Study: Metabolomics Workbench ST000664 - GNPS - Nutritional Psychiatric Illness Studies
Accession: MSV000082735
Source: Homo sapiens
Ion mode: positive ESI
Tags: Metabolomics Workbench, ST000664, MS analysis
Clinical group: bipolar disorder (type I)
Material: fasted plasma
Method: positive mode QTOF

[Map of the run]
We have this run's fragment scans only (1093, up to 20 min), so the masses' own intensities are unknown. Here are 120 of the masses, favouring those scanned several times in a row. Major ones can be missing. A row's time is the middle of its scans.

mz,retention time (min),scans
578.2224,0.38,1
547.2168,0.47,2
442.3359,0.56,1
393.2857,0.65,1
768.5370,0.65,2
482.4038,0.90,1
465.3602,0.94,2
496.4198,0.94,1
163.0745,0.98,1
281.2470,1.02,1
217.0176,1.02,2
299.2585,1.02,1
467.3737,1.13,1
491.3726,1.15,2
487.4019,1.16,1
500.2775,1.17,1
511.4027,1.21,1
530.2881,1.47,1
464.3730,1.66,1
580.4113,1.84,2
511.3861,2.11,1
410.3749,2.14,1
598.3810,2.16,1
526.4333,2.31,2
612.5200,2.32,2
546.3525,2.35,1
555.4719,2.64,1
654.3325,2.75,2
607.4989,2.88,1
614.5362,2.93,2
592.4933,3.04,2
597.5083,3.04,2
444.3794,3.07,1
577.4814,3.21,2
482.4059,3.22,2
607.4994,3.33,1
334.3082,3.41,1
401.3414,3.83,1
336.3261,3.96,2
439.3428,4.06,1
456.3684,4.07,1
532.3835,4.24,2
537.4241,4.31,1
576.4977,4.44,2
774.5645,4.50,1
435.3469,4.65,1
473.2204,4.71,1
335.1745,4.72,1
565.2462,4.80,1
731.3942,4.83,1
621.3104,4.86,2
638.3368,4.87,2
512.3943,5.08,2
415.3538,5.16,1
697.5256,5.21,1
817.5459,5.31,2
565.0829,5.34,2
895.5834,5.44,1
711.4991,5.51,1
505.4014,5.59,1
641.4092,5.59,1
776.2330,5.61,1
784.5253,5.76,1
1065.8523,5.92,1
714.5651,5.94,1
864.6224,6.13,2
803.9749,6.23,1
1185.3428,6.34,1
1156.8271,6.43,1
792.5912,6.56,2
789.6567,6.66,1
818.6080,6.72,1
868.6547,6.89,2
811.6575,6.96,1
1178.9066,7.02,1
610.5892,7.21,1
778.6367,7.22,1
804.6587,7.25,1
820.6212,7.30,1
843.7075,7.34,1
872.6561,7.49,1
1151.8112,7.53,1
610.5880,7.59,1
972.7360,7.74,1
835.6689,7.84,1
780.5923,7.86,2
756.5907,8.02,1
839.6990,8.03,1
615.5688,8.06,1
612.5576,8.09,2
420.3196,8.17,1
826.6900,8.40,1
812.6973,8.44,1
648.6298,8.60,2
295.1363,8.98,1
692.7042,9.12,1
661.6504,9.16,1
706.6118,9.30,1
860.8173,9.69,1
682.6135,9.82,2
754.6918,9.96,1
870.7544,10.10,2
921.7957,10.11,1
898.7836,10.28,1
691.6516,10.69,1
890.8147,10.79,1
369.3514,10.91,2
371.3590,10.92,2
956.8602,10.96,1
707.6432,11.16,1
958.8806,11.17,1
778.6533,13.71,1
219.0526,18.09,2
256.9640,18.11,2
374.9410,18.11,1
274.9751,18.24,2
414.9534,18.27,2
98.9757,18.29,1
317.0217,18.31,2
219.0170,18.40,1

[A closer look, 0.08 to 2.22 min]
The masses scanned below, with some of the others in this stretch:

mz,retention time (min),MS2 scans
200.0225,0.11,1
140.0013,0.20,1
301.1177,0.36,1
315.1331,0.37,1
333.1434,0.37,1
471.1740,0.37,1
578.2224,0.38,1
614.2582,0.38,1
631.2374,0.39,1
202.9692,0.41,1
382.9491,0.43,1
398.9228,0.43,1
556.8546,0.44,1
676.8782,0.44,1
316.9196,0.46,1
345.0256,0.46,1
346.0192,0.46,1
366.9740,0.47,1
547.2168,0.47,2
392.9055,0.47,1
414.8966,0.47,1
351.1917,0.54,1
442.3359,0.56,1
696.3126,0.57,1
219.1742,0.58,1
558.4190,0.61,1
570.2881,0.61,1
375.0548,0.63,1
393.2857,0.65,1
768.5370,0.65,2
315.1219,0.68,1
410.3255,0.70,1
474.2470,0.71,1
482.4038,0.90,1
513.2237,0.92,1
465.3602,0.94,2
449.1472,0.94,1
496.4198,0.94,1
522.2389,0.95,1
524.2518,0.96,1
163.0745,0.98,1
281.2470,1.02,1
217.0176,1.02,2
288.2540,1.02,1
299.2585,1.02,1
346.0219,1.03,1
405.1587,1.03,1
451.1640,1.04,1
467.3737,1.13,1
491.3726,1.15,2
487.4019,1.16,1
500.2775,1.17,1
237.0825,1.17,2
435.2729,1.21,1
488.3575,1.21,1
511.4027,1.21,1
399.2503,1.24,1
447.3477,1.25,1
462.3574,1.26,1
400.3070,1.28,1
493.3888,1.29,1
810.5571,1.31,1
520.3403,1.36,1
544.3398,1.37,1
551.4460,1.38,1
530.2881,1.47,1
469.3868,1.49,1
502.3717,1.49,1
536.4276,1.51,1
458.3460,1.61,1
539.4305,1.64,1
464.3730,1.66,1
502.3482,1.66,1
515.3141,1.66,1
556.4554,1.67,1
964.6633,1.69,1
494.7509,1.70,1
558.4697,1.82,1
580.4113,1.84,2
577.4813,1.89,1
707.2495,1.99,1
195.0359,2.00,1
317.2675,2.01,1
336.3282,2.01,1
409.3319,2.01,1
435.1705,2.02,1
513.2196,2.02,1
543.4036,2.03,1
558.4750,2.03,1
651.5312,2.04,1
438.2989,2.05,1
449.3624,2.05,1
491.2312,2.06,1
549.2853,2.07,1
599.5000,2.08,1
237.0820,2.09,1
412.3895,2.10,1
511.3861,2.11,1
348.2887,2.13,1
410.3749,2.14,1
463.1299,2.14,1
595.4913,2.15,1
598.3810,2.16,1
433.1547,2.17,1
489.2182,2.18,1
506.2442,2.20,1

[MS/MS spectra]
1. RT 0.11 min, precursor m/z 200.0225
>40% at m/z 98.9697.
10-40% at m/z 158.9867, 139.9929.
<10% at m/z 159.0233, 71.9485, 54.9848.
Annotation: Probably not a sample metabolite as such: calcium adduct ion, CaC6H10NO4+. This scan alone may not settle the call. (p = 0.77)

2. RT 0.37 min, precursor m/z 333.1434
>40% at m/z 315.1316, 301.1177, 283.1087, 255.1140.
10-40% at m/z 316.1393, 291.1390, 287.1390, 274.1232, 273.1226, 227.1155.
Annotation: Mass differences fit H2O to 315.1316, CH4O to 301.1177, CH2O2 to 287.1390, C2H4O2 to 273.1226. Ranked ion formulas (unconfirmed): C17H21N2O5+ 0.64. Top candidate: [M+H]+ of C17H20N2O5. Assuming C17H21N2O5+: assigned product ions: 301.1177 C16H17N2O4+, 283.1087 C16H15N2O3+, 273.1226 C15H17N2O3+, 255.1140 C15H15N2O2+. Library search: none.

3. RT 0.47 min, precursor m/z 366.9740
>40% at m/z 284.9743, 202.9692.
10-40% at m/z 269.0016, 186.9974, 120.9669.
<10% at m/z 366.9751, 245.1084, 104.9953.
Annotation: Likely inorganic or metal-containing ion. (p = 0.80)

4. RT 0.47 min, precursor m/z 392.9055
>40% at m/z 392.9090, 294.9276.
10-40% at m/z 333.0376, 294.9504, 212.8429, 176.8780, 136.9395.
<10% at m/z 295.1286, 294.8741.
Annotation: Likely inorganic or metal-containing ion. (p = 0.80)

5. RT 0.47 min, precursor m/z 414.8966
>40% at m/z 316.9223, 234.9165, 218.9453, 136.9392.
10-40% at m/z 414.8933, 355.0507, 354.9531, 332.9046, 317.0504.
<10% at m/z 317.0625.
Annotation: Likely inorganic or metal-containing ion. (p = 0.80)

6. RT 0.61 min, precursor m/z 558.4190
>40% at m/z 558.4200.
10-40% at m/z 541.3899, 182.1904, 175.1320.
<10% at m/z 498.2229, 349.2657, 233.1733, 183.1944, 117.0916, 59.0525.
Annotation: Composition C27H60NO10+; not identified further. This scan alone may not settle the call.

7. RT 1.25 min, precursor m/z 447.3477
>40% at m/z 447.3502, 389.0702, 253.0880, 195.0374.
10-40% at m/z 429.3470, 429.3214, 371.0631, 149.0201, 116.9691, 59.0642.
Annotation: Best ion formula, uncertain: C28H47O4+. Some main peaks are unassigned, so the spectrum may be mixed.

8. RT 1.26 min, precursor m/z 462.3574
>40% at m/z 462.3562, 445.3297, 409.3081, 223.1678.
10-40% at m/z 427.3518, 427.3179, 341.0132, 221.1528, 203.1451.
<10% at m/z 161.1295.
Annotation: Mass differences fit NH3 to 445.3297. Assigned product ions: 445.3297 C28H45O4+, 409.3081 C28H41O2+, 221.1528 C14H21O2+. Composition C28H48NO4+; not identified further.

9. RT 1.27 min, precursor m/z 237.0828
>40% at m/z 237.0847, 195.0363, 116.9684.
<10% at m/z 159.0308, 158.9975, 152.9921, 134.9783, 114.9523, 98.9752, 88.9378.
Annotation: Likely inorganic or metal-containing ion. (p = 0.93)

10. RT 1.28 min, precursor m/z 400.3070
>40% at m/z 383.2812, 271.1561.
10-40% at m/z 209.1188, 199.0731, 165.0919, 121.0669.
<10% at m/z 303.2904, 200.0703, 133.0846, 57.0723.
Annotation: Mass differences fit NH3 to 383.2812. Peaks explained: 383.2812 C22H39O5+, 271.1561 C14H23O5+. Tentatively Triton X-45(n=4), CC(C)(C)CC(C)(C)c1ccc(OCCOCCOCCOCCO)cc1 (C22H38O5, [M+NH4]+). (p = 0.67). Likely class: Benzene and substituted derivatives.
Structure candidates for C22H38O5 [M+NH4]+, most likely first:
- Triton X-45(n=4), CC(C)(C)CC(C)(C)c1ccc(OCCOCCOCCOCCO)cc1 0.67
- CCCCCC(C)(C)c1ccc(OCCOCCOCCOCCO)cc1 0.03
- other 0.30

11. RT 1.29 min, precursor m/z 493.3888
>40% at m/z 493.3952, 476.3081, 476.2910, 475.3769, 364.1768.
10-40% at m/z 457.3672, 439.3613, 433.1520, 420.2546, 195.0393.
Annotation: Mass differences fit H2O to 475.3769, 2 H2O to 457.3672. Peaks explained: 475.3769 C30H51O4+, 457.3672 C30H49O3+. Best ion formula, uncertain: C30H53O5+.

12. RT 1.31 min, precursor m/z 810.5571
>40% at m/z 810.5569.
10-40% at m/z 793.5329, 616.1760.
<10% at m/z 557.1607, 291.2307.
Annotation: Mass differences fit NH3 to 793.5329. Peaks explained: 793.5329 C41H77O14+, 291.2307 C19H31O2+. Likely formula C41H76O14 ([M+NH4]+, ion C41H80NO14+).

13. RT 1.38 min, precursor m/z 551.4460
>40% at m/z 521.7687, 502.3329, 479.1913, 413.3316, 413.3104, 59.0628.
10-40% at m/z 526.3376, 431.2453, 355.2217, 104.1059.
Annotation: No formula scored well. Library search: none.

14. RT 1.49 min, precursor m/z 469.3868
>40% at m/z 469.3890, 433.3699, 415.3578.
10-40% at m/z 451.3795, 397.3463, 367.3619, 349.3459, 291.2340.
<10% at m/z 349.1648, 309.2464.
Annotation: Assigned ions: 451.3795 C28H51O4+, 433.3699 C28H49O3+, 415.3578 C28H47O2+, 397.3463 C28H45O+. Likely formula C28H52O5 ([M+H]+, ion C28H53O5+). (p = 0.86)

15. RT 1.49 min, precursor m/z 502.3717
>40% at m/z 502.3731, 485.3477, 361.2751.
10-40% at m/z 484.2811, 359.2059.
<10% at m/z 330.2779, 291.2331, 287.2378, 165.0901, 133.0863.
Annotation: Mass differences fit NH3 to 485.3477. Fragment formulas: 485.3477 C27H49O7+, 359.2059 C18H31O7+, 165.0901 C10H13O2+. [M+NH4]+ of C27H48O7; a weak lead is CCCCCCCCCc1ccc(OCCOCCOCCOCCOCCOCCO)cc1 or something close to it.

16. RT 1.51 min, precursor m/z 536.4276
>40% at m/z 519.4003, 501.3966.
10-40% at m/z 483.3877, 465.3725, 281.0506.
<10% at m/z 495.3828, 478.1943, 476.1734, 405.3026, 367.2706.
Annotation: Mass differences fit NH3 to 519.4003. Best ion formula, uncertain: C32H58NO5+. This scan alone may not settle the call. (p = 0.54)

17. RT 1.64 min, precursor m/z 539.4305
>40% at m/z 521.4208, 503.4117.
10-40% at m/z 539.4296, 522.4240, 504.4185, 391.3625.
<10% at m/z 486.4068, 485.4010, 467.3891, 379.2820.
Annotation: Mass differences fit H2O to 521.4208, 2 H2O to 503.4117. Assigned ions: 521.4208 C32H57O5+, 503.4117 C32H55O4+, 485.4010 C32H53O3+. Likely formula C32H58O6 ([M+H]+, ion C32H59O6+). (p = 0.71).
Structure candidates for C32H58O6 [M+H]+, most likely first:
- 13,20-dioxodotriacontanedioic acid, O=C(O)CCCCCCCCCCCC(=O)CCCCCCC(=O)CCCCCCCCCCCC(=O)O 0.11
- other 0.89

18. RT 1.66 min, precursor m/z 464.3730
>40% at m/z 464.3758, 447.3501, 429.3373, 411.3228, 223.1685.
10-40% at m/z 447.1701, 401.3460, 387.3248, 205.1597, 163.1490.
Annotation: Mass differences fit H2O + NH3 to 429.3373. Fragment formulas: 447.3501 C28H47O4+, 429.3373 C28H45O3+, 223.1685 C14H23O2+, 205.1597 C14H21O+. Likely formula C28H46O4 ([M+NH4]+, ion C28H50NO4+). (p = 0.75)

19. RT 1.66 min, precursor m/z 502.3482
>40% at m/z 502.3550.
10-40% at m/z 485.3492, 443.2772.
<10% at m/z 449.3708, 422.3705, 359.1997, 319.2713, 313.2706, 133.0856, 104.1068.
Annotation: Mass differences fit C3H9N to 443.2772. Low-mass fragments fit 104.1068 C5H14NO+. Possible markers: 104.1068 (choline). No formula scored well. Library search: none.

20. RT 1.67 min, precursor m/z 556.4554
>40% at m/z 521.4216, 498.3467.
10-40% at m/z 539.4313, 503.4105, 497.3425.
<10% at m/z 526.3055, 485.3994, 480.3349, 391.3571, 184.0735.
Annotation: Elutes with scan 17, and together they fit one molecule, C32H58O6, as [M+H]+ there and [M+NH4]+ here. That would make the ion C32H62NO6+.
Structure candidates for C32H58O6 [M+NH4]+, most likely first:
- 13,20-dioxodotriacontanedioic acid, O=C(O)CCCCCCCCCCCC(=O)CCCCCCC(=O)CCCCCCCCCCCC(=O)O 0.34
- other 0.66

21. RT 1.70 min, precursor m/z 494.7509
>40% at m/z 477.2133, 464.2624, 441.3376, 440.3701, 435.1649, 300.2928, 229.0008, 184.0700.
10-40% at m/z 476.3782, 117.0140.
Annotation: No formula scored well. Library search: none.

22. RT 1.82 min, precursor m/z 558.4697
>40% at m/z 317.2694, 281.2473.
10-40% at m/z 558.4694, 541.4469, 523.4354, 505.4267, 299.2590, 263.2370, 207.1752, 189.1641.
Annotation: Mass differences fit H2O + NH3 to 523.4354. Assigned product ions: 541.4469 C32H61O6+, 523.4354 C32H59O5+, 317.2694 C18H37O4+, 299.2590 C18H35O3+, 281.2473 C18H33O2+, 263.2370 C18H31O+. Best ion formula, uncertain: C32H64NO6+. (p = 0.89)

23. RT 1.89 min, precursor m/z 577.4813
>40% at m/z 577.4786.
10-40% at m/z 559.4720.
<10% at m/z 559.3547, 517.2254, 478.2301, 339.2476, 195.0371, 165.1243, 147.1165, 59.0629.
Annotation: Mass differences fit H2O to 559.4720. Low-mass fragments fit 147.1165 C11H15+. Ranked ion formulas (unconfirmed): C31H65N2O7+ 0.25. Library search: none.

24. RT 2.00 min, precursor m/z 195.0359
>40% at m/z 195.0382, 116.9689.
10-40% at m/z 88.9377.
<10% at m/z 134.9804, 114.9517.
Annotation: Likely inorganic or metal-containing ion. (p = 0.80)

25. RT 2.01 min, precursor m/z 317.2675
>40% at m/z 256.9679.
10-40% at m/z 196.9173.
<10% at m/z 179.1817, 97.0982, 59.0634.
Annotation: Best ion formula, uncertain: C18H37O4+. This spectrum alone may not be enough to confirm it.

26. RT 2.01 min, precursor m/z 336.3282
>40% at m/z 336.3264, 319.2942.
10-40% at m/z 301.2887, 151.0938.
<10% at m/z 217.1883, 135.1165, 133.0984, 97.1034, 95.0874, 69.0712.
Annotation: Best ion formula, uncertain: C22H42NO+. This scan alone may not settle the call.

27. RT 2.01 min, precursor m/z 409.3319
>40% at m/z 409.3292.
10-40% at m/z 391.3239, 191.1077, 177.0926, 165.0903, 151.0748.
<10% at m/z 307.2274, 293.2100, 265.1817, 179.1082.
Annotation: Best ion formula, uncertain: C25H45O4+. This scan alone may not settle the call. (p = 0.77)

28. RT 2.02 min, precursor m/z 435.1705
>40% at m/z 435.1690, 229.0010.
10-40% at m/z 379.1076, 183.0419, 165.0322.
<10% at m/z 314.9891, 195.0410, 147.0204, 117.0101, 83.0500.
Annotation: Mass differences fit C4H8 to 379.1076. Likely formula C19H32O7P2 ([M+H]+, ion C19H33O7P2+).

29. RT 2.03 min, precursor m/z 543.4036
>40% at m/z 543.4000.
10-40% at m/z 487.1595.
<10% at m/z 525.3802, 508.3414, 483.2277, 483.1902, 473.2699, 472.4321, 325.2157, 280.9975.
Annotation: Best ion formula, uncertain: C32H56NaO5+. This ion alone may not settle the call.

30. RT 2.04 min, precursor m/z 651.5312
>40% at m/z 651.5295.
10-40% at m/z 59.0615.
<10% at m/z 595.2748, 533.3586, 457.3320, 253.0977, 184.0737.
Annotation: Best ion formula, uncertain: C38H71N2O6+. This ion alone may not settle the call. (p = 0.72)

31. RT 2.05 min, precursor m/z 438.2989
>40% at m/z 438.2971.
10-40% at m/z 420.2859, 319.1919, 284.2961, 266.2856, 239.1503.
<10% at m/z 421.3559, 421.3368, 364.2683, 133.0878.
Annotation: Peaks explained: 420.2859 C21H43NO5P+, 284.2961 C18H38NO+, 266.2856 C18H36N+. Likely the lipid LPE O-16:1 (C21H44NO6P, [M+H]+). (p = 0.89)

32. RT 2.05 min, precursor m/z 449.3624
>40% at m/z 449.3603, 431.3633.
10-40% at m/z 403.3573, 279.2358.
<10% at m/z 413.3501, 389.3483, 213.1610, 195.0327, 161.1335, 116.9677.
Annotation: Mass differences fit CH2O2 to 403.3573. Peaks explained: 403.3573 C27H47O2+, 161.1335 C12H17+. Best ion formula, uncertain: C28H49O4+.

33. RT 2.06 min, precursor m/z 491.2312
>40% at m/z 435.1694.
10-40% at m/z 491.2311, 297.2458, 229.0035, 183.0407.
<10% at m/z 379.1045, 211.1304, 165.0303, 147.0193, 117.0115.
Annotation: Mass differences fit C4H8 to 435.1694. Assigned ions: 435.1694 C19H33O7P2+, 229.0035 C5H11O6P2+, 165.0303 C5H10O4P+. Best ion formula, uncertain: C23H41O7P2+. (p = 0.59)

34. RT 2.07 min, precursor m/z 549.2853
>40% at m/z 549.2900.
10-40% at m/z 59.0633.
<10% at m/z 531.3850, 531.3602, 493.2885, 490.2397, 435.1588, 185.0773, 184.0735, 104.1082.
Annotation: Low-mass fragments fit 104.1082 C5H14NO+. Possible markers: 104.1082 (choline). No formula scored well. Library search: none.

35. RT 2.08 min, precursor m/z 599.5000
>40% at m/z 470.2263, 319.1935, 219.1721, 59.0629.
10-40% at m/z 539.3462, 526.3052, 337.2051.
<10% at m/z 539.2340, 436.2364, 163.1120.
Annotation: Best ion formula, uncertain: C34H67N2O6+. This ion alone may not settle the call.

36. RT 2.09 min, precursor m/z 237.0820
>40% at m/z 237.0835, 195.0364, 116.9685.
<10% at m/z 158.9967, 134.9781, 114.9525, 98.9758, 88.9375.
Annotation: Likely inorganic or metal-containing ion. (p = 0.93)

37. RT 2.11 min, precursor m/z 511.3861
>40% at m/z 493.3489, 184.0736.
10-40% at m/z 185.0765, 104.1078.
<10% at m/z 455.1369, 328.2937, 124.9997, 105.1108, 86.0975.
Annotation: Likely formula C25H52NO6P ([M+NH4]+, ion C25H56N2O6P+). (p = 0.75) Likely class: Glycerophospholipids.

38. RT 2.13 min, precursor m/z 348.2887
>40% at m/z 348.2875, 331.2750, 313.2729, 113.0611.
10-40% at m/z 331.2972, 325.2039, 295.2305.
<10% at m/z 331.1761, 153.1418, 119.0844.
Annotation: Best ion formula, uncertain: C22H38NO2+. This scan alone may not settle the call.

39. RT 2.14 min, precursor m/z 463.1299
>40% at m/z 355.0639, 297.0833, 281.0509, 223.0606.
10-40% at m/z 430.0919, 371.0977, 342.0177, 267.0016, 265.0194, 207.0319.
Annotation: Likely siloxane background ion. (p = 0.95)

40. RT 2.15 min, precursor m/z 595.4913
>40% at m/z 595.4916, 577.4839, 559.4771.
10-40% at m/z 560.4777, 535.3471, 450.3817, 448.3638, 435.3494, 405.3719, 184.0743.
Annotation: Mass differences fit H2O to 577.4839. Peaks explained: 577.4839 C36H65O5+, 435.3494 C27H47O4+, 405.3719 C27H49O2+. Best ion formula, uncertain: C36H67O6+. (p = 0.54)

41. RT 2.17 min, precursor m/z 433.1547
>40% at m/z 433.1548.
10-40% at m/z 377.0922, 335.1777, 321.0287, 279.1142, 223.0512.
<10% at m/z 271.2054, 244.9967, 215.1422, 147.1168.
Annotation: Mass differences fit C4H8 to 377.0922, H3PO4 to 335.1777. Low-mass fragments fit 147.1168 C11H15+. No formula scored well. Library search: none.

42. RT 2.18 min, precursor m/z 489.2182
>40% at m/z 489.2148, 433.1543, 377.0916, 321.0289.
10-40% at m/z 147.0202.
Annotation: Mass differences fit C4H8 to 433.1543. Best ion formula, uncertain: C23H39O7P2+. This ion alone may not settle the call. (p = 0.71)

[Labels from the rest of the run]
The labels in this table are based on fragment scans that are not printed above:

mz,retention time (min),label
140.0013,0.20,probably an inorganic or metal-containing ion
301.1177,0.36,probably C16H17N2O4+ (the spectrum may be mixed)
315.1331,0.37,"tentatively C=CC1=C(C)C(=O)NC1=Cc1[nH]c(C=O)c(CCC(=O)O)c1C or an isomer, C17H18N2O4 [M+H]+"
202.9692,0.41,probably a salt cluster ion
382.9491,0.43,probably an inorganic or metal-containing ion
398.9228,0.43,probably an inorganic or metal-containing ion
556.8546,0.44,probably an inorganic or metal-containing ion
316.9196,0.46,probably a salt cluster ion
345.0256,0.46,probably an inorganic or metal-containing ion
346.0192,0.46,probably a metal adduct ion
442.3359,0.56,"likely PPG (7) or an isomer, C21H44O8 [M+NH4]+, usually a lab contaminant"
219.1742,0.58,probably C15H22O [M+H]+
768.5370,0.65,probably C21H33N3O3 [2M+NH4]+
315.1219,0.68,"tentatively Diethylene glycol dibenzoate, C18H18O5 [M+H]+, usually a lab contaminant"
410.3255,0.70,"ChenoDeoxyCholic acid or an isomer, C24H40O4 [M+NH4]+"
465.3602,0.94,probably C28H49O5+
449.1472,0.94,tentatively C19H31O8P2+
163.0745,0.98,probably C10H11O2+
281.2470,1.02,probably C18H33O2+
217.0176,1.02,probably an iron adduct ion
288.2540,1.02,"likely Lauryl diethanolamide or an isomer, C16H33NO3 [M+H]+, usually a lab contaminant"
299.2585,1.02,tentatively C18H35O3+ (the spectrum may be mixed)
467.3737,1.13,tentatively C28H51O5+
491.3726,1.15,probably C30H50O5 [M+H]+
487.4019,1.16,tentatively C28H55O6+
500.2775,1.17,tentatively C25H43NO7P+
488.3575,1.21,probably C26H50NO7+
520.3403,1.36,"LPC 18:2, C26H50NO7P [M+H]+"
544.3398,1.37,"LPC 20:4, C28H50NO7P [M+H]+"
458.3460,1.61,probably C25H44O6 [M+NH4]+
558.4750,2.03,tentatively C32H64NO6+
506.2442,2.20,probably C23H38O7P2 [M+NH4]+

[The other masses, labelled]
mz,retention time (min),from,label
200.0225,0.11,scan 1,probably a calcium adduct ion
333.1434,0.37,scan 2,unknown
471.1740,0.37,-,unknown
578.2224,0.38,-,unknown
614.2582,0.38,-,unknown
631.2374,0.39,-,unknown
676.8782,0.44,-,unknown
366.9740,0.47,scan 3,probably an inorganic or metal-containing ion
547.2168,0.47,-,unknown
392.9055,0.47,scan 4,probably an inorganic or metal-containing ion
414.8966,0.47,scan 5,probably an inorganic or metal-containing ion
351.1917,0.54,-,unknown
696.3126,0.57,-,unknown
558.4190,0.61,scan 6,probably C27H60NO10+
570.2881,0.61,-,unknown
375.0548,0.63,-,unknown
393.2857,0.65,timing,probably [M+NH4]+ of the molecule that gives 768.5370 (C21H33N3O3)
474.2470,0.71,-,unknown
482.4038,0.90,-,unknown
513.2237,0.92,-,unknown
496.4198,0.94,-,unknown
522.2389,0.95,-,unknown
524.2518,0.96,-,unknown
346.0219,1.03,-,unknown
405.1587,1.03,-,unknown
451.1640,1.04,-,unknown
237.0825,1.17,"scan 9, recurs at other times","probably an inorganic or metal-containing ion (perhaps background, or a peak's tail)"
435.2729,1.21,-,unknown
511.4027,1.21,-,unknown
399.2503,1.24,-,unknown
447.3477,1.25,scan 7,tentatively C28H47O4+ (the spectrum may be mixed)
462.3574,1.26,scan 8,probably C28H48NO4+
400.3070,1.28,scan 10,"tentatively Triton X-45(n=4), C22H38O5 [M+NH4]+, usually a lab contaminant"
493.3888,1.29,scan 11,tentatively C30H53O5+
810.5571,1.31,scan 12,probably C41H76O14 [M+NH4]+
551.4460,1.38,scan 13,unknown
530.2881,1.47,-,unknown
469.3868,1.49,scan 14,probably C28H52O5 [M+H]+
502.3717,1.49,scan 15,"tentatively CCCCCCCCCc1ccc(OCCOCCOCCOCCOCCOCCO)cc1 or an isomer, C27H48O7 [M+NH4]+, usually a lab contaminant"
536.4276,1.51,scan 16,tentatively C32H58NO5+
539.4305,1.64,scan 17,probably C32H58O6 [M+H]+
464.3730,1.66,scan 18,probably C28H46O4 [M+NH4]+
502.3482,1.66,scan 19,unknown
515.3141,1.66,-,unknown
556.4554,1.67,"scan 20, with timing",probably [M+NH4]+ of the molecule that gives 539.4305 (C32H58O6)
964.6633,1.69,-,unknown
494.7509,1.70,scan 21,unknown
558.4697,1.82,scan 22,tentatively C32H64NO6+
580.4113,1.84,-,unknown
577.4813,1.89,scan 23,unknown
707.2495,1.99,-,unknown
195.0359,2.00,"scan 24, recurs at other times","probably an inorganic or metal-containing ion (perhaps background, or a peak's tail)"
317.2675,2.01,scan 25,tentatively C18H37O4+
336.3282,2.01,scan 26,tentatively C22H42NO+
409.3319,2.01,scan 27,tentatively C25H45O4+
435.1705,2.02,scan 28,probably C19H32O7P2 [M+H]+
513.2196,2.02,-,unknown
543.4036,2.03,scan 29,tentatively C32H56NaO5+
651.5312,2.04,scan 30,tentatively C38H71N2O6+
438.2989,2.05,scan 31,"likely LPE O-16:1, C21H44NO6P [M+H]+"
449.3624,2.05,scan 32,tentatively C28H49O4+
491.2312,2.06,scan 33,tentatively C23H41O7P2+
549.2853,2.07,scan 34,unknown
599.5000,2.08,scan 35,tentatively C34H67N2O6+
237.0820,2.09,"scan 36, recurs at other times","probably an inorganic or metal-containing ion (perhaps background, or a peak's tail)"
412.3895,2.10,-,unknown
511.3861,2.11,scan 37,probably C25H52NO6P [M+NH4]+
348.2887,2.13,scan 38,tentatively C22H38NO2+
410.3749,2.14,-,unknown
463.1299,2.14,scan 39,probably a siloxane background ion
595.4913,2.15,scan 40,tentatively C36H67O6+
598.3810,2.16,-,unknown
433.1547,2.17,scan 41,unknown
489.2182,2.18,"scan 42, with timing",probably [M+H]+ of the molecule that gives 506.2442 (C23H38O7P2)

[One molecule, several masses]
- At 0.65 min, 2 masses probably come from one molecule, C21H33N3O3: 768.5370 [2M+NH4]+ and 393.2857 [M+NH4]+.
- At 1.64 min, 2 masses probably come from one molecule, C32H58O6: 539.4305 [M+H]+ and 556.4554 [M+NH4]+.
- At 2.20 min, 2 masses probably come from one molecule, C23H38O7P2: 506.2442 [M+NH4]+ and 489.2182 [M+H]+.